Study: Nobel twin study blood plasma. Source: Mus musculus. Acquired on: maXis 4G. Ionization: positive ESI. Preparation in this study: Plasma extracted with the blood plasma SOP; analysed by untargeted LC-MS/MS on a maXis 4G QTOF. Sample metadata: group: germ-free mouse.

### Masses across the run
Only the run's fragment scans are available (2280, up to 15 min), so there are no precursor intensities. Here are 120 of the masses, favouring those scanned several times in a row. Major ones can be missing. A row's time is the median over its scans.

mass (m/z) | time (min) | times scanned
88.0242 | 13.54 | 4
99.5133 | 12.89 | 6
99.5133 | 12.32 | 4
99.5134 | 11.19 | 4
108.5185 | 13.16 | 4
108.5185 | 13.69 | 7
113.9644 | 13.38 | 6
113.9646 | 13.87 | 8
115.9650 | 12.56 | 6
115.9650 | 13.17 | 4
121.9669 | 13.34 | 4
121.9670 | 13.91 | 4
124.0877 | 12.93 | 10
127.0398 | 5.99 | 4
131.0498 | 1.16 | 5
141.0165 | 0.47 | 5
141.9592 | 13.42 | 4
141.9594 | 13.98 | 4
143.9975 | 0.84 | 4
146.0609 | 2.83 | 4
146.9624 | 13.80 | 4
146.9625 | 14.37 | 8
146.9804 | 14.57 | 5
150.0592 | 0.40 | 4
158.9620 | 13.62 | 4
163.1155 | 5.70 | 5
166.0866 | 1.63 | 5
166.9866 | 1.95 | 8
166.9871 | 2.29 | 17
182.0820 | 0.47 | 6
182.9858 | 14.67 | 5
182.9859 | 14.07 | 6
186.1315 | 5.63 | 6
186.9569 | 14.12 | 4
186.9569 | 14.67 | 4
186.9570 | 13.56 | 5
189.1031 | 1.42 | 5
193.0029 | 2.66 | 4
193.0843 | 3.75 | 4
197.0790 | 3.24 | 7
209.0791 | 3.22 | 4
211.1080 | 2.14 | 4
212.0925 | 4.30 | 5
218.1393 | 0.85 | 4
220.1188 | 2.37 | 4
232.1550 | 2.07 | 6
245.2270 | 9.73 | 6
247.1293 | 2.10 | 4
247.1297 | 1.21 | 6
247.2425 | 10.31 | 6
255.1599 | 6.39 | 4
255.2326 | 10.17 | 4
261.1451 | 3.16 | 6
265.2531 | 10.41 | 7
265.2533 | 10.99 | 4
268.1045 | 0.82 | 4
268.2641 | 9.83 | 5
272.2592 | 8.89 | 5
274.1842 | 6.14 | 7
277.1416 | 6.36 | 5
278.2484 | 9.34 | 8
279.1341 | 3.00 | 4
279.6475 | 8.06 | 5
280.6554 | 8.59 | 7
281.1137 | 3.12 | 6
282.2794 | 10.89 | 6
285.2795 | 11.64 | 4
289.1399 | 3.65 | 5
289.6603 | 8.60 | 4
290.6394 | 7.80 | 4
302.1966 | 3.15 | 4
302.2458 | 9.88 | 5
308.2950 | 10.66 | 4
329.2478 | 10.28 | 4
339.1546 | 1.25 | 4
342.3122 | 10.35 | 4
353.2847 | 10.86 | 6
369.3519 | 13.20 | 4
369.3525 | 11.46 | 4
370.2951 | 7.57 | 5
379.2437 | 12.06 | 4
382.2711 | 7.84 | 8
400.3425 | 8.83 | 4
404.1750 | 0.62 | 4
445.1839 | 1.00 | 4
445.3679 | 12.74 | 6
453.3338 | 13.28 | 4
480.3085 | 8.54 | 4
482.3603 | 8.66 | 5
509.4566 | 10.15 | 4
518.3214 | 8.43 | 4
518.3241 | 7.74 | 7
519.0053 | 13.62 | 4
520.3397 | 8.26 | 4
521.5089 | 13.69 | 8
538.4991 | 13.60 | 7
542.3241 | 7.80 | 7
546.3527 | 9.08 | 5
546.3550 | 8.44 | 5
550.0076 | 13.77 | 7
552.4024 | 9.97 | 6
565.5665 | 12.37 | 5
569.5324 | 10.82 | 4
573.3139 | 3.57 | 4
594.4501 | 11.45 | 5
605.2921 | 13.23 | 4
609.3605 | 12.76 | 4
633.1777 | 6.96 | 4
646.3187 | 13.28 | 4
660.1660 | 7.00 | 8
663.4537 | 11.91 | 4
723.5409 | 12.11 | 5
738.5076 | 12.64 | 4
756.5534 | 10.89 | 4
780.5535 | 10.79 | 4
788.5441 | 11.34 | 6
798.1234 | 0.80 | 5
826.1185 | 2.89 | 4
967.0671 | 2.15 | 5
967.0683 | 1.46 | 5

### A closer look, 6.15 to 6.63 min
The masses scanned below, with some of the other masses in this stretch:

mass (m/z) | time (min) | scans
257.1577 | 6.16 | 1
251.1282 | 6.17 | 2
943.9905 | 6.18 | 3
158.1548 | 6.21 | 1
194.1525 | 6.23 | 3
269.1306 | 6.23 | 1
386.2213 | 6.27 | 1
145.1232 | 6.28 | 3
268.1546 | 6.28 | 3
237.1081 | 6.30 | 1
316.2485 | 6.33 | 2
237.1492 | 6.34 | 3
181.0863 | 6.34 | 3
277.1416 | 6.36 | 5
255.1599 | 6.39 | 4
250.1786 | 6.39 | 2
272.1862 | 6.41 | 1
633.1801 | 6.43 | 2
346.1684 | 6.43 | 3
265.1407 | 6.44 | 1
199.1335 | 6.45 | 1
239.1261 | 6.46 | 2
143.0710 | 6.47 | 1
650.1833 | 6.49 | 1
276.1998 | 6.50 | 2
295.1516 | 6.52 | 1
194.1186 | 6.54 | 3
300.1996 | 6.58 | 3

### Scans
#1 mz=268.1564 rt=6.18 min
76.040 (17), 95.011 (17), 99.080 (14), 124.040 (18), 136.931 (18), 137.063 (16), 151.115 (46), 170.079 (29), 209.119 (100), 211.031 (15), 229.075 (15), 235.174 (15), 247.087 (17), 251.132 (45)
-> Mass differences fit NH3 to 251.132. Small ions: 124.040 C6H6NO2+, 76.040 C2H6NO2+. No confident formula. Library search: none.

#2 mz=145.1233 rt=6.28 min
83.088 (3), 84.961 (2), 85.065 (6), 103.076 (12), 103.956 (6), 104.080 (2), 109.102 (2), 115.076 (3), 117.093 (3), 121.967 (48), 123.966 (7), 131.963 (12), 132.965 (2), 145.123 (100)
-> Likely formula C8H16O2 ([M+H]+, ion C8H17O2+).

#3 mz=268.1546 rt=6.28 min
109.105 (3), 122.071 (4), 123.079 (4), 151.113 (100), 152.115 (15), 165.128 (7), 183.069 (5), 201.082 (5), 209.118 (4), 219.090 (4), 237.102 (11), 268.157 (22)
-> Ion formula probably C14H22NO4+. This scan alone may not settle the call.
Annotated peaks: 151.113 C10H15O+ | 165.128 C11H17O+ | 268.157 C14H22NO4+ (precursor)

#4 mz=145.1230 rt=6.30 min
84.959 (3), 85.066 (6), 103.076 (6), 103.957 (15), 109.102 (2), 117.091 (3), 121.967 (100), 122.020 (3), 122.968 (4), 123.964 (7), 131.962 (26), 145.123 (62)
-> Likely formula C8H16O2 ([M+H]+, ion C8H17O2+). Some main peaks are unassigned, so the spectrum may be mixed.

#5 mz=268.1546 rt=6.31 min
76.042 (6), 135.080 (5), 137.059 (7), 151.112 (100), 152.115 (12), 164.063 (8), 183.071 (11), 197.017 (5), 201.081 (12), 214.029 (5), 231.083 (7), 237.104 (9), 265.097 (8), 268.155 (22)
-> Ion formula probably C14H22NO4+.
Annotated peaks: 151.112 C10H15O+ | 268.155 C14H22NO4+ (precursor)

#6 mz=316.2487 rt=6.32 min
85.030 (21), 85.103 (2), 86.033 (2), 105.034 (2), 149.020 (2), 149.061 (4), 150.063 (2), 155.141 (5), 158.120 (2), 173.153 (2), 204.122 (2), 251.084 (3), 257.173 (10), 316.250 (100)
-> Ion formula C17H34NO4+; adduct and structure open.

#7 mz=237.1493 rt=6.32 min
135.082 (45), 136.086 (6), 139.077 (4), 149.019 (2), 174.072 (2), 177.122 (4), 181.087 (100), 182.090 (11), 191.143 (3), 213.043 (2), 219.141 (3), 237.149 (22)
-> Ion formula C14H21O3+; adduct and structure open. This scan alone may not settle the call.
Annotated peaks: 135.082 C9H11O+ | 139.077 C8H11O2+ (C6H10O lost) | 181.087 C10H13O3+ (C4H8 lost) | 237.149 C14H21O3+ (precursor)

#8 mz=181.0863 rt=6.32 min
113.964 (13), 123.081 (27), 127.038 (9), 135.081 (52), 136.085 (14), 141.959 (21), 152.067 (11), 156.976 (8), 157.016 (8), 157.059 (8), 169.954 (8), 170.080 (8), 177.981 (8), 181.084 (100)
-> Mass differences fit CH2O2 to 135.081. Small ions: 135.081 C9H11O+. No confident formula. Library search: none.

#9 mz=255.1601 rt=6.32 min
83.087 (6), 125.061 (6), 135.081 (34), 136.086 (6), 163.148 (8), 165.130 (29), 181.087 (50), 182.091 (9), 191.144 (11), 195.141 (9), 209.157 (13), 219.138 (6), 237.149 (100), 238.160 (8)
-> Ion formula C14H23O4+; adduct and structure open. This scan alone may not settle the call.

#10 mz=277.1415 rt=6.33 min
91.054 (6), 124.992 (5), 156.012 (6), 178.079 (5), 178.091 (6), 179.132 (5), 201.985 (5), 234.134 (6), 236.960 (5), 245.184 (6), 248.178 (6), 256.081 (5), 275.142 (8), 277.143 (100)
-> Ion formula C14H22NaO4+; adduct and structure open. Another ion of the same compound would help confirm this.

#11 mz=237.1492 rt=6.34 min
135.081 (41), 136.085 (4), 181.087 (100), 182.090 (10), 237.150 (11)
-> Ion formula C14H21O3+; adduct and structure open.
Annotated peaks: 135.081 C9H11O+ | 181.087 C10H13O3+ (C4H8 lost) | 237.150 C14H21O3+ (precursor)

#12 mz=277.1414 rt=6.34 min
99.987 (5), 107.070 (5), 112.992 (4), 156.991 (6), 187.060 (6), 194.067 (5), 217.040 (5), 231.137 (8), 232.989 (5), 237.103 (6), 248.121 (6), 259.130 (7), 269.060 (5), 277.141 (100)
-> Ion formula probably C14H22NaO4+. Another ion of the same compound would help confirm this.

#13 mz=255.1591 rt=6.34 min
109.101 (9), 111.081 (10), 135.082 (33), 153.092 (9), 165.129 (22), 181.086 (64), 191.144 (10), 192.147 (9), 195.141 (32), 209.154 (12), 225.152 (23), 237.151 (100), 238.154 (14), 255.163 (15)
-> Ion formula C14H23O4+; adduct and structure open.
Annotated peaks: 109.101 C8H13+ | 111.081 C7H11O+ | 135.082 C9H11O+ | 153.092 C9H13O2+ | 191.144 C13H19O+ (CH2O2 + H2O lost) | 209.154 C13H21O2+ (CH2O2 lost) | 237.151 C14H21O3+ (H2O lost) | 255.163 C14H23O4+ (precursor)

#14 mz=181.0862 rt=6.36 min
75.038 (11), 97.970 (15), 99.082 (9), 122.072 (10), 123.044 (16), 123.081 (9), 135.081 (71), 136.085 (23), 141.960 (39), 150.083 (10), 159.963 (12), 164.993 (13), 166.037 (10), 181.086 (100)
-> Likely formula C10H12O3 ([M+H]+, ion C10H13O3+).

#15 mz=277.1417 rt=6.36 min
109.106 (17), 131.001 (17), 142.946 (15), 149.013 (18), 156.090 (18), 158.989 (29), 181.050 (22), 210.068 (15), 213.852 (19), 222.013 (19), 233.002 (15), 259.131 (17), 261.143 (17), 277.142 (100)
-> Ion formula C14H22NaO4+; adduct and structure open. Another ion of the same compound would help confirm this. Some main peaks are unassigned, so the spectrum may be mixed.

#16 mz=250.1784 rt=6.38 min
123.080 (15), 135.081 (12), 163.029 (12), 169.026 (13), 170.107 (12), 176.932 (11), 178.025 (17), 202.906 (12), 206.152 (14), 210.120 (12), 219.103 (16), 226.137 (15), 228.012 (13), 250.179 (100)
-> Ion formula probably C13H25NNaO2+. Another ion of the same compound would help confirm this.

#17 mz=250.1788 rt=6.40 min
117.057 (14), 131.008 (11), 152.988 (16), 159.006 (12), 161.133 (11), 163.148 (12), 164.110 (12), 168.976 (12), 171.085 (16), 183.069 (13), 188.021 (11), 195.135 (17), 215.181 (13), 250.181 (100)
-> No confident formula. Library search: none.

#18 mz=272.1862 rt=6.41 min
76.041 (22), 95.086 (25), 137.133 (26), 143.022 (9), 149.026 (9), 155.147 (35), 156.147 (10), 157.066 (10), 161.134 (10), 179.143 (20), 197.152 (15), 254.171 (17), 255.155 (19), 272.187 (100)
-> Small ions: 137.133 C10H17+, 95.086 C7H11+. No confident formula. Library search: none.

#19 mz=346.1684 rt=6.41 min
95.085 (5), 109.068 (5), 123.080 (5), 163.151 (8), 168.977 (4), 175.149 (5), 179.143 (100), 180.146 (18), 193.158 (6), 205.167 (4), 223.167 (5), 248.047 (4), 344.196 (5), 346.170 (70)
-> Ion formula probably C16H28NO5S+.
Annotated peaks: 95.085 C7H11+ | 123.080 C8H11O+ | 175.149 C13H19+ | 179.143 C12H19O+

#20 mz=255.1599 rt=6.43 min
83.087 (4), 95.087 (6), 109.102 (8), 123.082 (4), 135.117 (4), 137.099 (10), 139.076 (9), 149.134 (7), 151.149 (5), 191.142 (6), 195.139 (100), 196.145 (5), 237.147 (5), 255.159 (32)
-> Likely formula C14H22O4 ([M+H]+, ion C14H23O4+).
Annotated peaks: 83.087 C6H11+ | 109.102 C8H13+ | 123.082 C8H11O+ | 135.117 C10H15+ | 139.076 C8H11O2+ | 149.134 C11H17+ | 151.149 C11H19+ | 195.139 C12H19O2+ (C2H4O2 lost) | 255.159 C14H23O4+ (precursor)

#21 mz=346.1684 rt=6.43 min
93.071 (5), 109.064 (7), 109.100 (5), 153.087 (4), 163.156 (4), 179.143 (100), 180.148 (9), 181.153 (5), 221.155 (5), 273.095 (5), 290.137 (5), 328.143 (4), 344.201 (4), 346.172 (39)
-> Ion formula probably C16H28NO5S+.
Annotated peaks: 93.071 C7H9+ | 179.143 C12H19O+ | 221.155 C14H21O2+ | 346.172 C16H28NO5S+ (precursor)

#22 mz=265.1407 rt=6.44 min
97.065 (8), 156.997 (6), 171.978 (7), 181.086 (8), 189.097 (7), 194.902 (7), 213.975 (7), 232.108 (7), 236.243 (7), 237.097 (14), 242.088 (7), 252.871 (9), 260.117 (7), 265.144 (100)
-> Small ions: 97.065 C6H9O+. No confident formula. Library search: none.

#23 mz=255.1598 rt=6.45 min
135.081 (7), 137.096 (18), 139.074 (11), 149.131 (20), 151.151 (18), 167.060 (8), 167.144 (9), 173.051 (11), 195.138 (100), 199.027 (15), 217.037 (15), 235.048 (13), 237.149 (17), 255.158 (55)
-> Small ions: 167.144 C11H19O+. No confident formula. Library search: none.

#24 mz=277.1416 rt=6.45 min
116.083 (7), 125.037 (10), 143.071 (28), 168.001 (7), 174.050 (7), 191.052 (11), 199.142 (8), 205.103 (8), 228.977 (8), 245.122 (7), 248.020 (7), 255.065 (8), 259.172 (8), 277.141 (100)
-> Appears at about the same time as scan 20, and together they fit one molecule, C14H22O4, as [M+H]+ there and [M+Na]+ here. The ion is then C14H22NaO4+.

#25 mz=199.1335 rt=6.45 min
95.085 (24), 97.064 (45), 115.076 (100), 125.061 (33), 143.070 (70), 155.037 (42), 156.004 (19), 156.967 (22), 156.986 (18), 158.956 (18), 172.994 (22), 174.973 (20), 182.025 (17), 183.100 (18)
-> Ion formula probably C11H19O3+. Another ion of the same compound would help confirm this.

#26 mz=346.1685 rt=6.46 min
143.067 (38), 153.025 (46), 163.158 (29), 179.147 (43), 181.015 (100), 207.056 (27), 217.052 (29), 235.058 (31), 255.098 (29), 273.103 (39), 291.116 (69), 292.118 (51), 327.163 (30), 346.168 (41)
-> Ion formula probably C16H28NO5S+. This scan alone may not settle the call. Some main peaks are unassigned, so the spectrum may be mixed.

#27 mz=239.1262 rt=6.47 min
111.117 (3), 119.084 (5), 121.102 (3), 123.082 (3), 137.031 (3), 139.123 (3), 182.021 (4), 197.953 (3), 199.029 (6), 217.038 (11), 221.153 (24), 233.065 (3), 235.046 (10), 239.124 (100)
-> Small ions: 111.117 C8H15+. No confident formula. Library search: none.

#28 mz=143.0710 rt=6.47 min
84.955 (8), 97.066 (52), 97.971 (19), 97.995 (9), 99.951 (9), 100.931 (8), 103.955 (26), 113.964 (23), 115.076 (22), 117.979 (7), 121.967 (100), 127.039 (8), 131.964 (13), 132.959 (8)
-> Ion formula C7H11O3+; adduct and structure open. Possibly formed in the source. Some main peaks are unassigned, so the spectrum may be mixed.

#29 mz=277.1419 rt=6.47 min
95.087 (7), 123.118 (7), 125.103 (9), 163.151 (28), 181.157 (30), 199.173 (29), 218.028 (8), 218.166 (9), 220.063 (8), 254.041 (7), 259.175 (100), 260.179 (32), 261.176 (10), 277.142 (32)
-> Appears at about the same time as scan 20, and together they fit one molecule, C14H22O4, as [M+H]+ there and [M+Na]+ here. From this scan alone: Small ions: 123.118 C9H15+. No confident formula. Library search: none.

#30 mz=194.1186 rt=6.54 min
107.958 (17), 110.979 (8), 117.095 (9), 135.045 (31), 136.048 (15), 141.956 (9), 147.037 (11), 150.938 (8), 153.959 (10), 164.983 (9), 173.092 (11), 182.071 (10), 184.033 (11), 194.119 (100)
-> Mass differences fit C3H9N to 135.045. No confident formula. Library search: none.

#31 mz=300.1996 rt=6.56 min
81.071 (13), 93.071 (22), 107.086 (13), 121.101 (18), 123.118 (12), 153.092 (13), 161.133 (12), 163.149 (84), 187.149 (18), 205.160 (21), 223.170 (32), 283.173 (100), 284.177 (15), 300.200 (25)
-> Ion formula probably C16H30NO2S+.
Annotated peaks: 81.071 C6H9+ | 93.071 C7H9+ | 107.086 C8H11+ | 121.101 C9H13+ | 123.118 C9H15+ | 153.092 C9H13O2+ | 161.133 C12H17+ | 163.149 C12H19+ | 187.149 C14H19+ | 205.160 C14H21O+ | 223.170 C14H23O2+ (C2H7NS lost) | 300.200 C16H30NO2S+ (precursor)

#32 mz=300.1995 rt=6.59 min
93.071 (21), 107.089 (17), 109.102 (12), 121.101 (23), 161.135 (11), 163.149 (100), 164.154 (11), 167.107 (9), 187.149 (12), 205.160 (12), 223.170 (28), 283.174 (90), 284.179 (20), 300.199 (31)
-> Ion formula probably C16H30NO2S+.
Annotated peaks: 93.071 C7H9+ | 109.102 C8H13+ | 121.101 C9H13+ | 163.149 C12H19+ | 167.107 C10H15O2+ | 187.149 C14H19+ | 205.160 C14H21O+ | 223.170 C14H23O2+ (C2H7NS lost) | 283.174 C16H27O2S+ (NH3 lost) | 300.199 C16H30NO2S+ (precursor)

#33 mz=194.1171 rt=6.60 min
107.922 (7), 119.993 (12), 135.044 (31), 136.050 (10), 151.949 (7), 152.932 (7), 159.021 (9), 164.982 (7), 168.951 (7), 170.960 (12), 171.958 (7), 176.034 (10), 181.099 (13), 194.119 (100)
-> Ion formula probably C11H16NO2+.

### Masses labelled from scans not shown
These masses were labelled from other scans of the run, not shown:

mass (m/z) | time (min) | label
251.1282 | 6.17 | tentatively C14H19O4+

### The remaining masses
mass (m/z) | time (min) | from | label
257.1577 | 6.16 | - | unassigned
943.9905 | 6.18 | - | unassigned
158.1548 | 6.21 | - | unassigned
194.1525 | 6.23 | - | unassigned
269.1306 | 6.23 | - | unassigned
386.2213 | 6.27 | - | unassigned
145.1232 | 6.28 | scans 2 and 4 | probably C8H16O2 [M+H]+
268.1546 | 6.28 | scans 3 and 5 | tentatively C14H22NO4+
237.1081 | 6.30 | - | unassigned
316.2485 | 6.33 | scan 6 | probably C17H34NO4+
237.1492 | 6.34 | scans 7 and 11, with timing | probably [M+H-H2O]+ of the molecule that gives 255.1599 (C14H22O4)
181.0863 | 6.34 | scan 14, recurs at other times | probably C10H12O3 [M+H]+ (perhaps background, or a peak's tail)
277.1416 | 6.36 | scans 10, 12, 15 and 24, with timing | probably [M+Na]+ of the molecule that gives 255.1599 (C14H22O4)
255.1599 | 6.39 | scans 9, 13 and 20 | probably C14H22O4 [M+H]+
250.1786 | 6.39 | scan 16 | tentatively C13H25NNaO2+
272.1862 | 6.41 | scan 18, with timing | probably [M+NH4]+ of the molecule that gives 255.1599 (C14H22O4)
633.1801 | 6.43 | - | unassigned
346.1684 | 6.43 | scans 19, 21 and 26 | tentatively C16H28NO5S+
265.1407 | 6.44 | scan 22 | unassigned
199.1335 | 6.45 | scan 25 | tentatively C11H19O3+
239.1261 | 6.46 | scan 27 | unassigned
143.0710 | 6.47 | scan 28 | probably C7H11O3+ (the spectrum may be mixed)
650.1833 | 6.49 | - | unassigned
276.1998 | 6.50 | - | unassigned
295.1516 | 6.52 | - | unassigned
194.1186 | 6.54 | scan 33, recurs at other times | tentatively C11H16NO2+ (perhaps background, or a peak's tail)
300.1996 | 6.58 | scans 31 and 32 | tentatively C16H30NO2S+

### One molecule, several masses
- At 6.39 min, 4 masses probably come from one molecule, C14H22O4: 255.1599 [M+H]+, 277.1416 [M+Na]+, 272.1862 [M+NH4]+ and 237.1492 [M+H-H2O]+.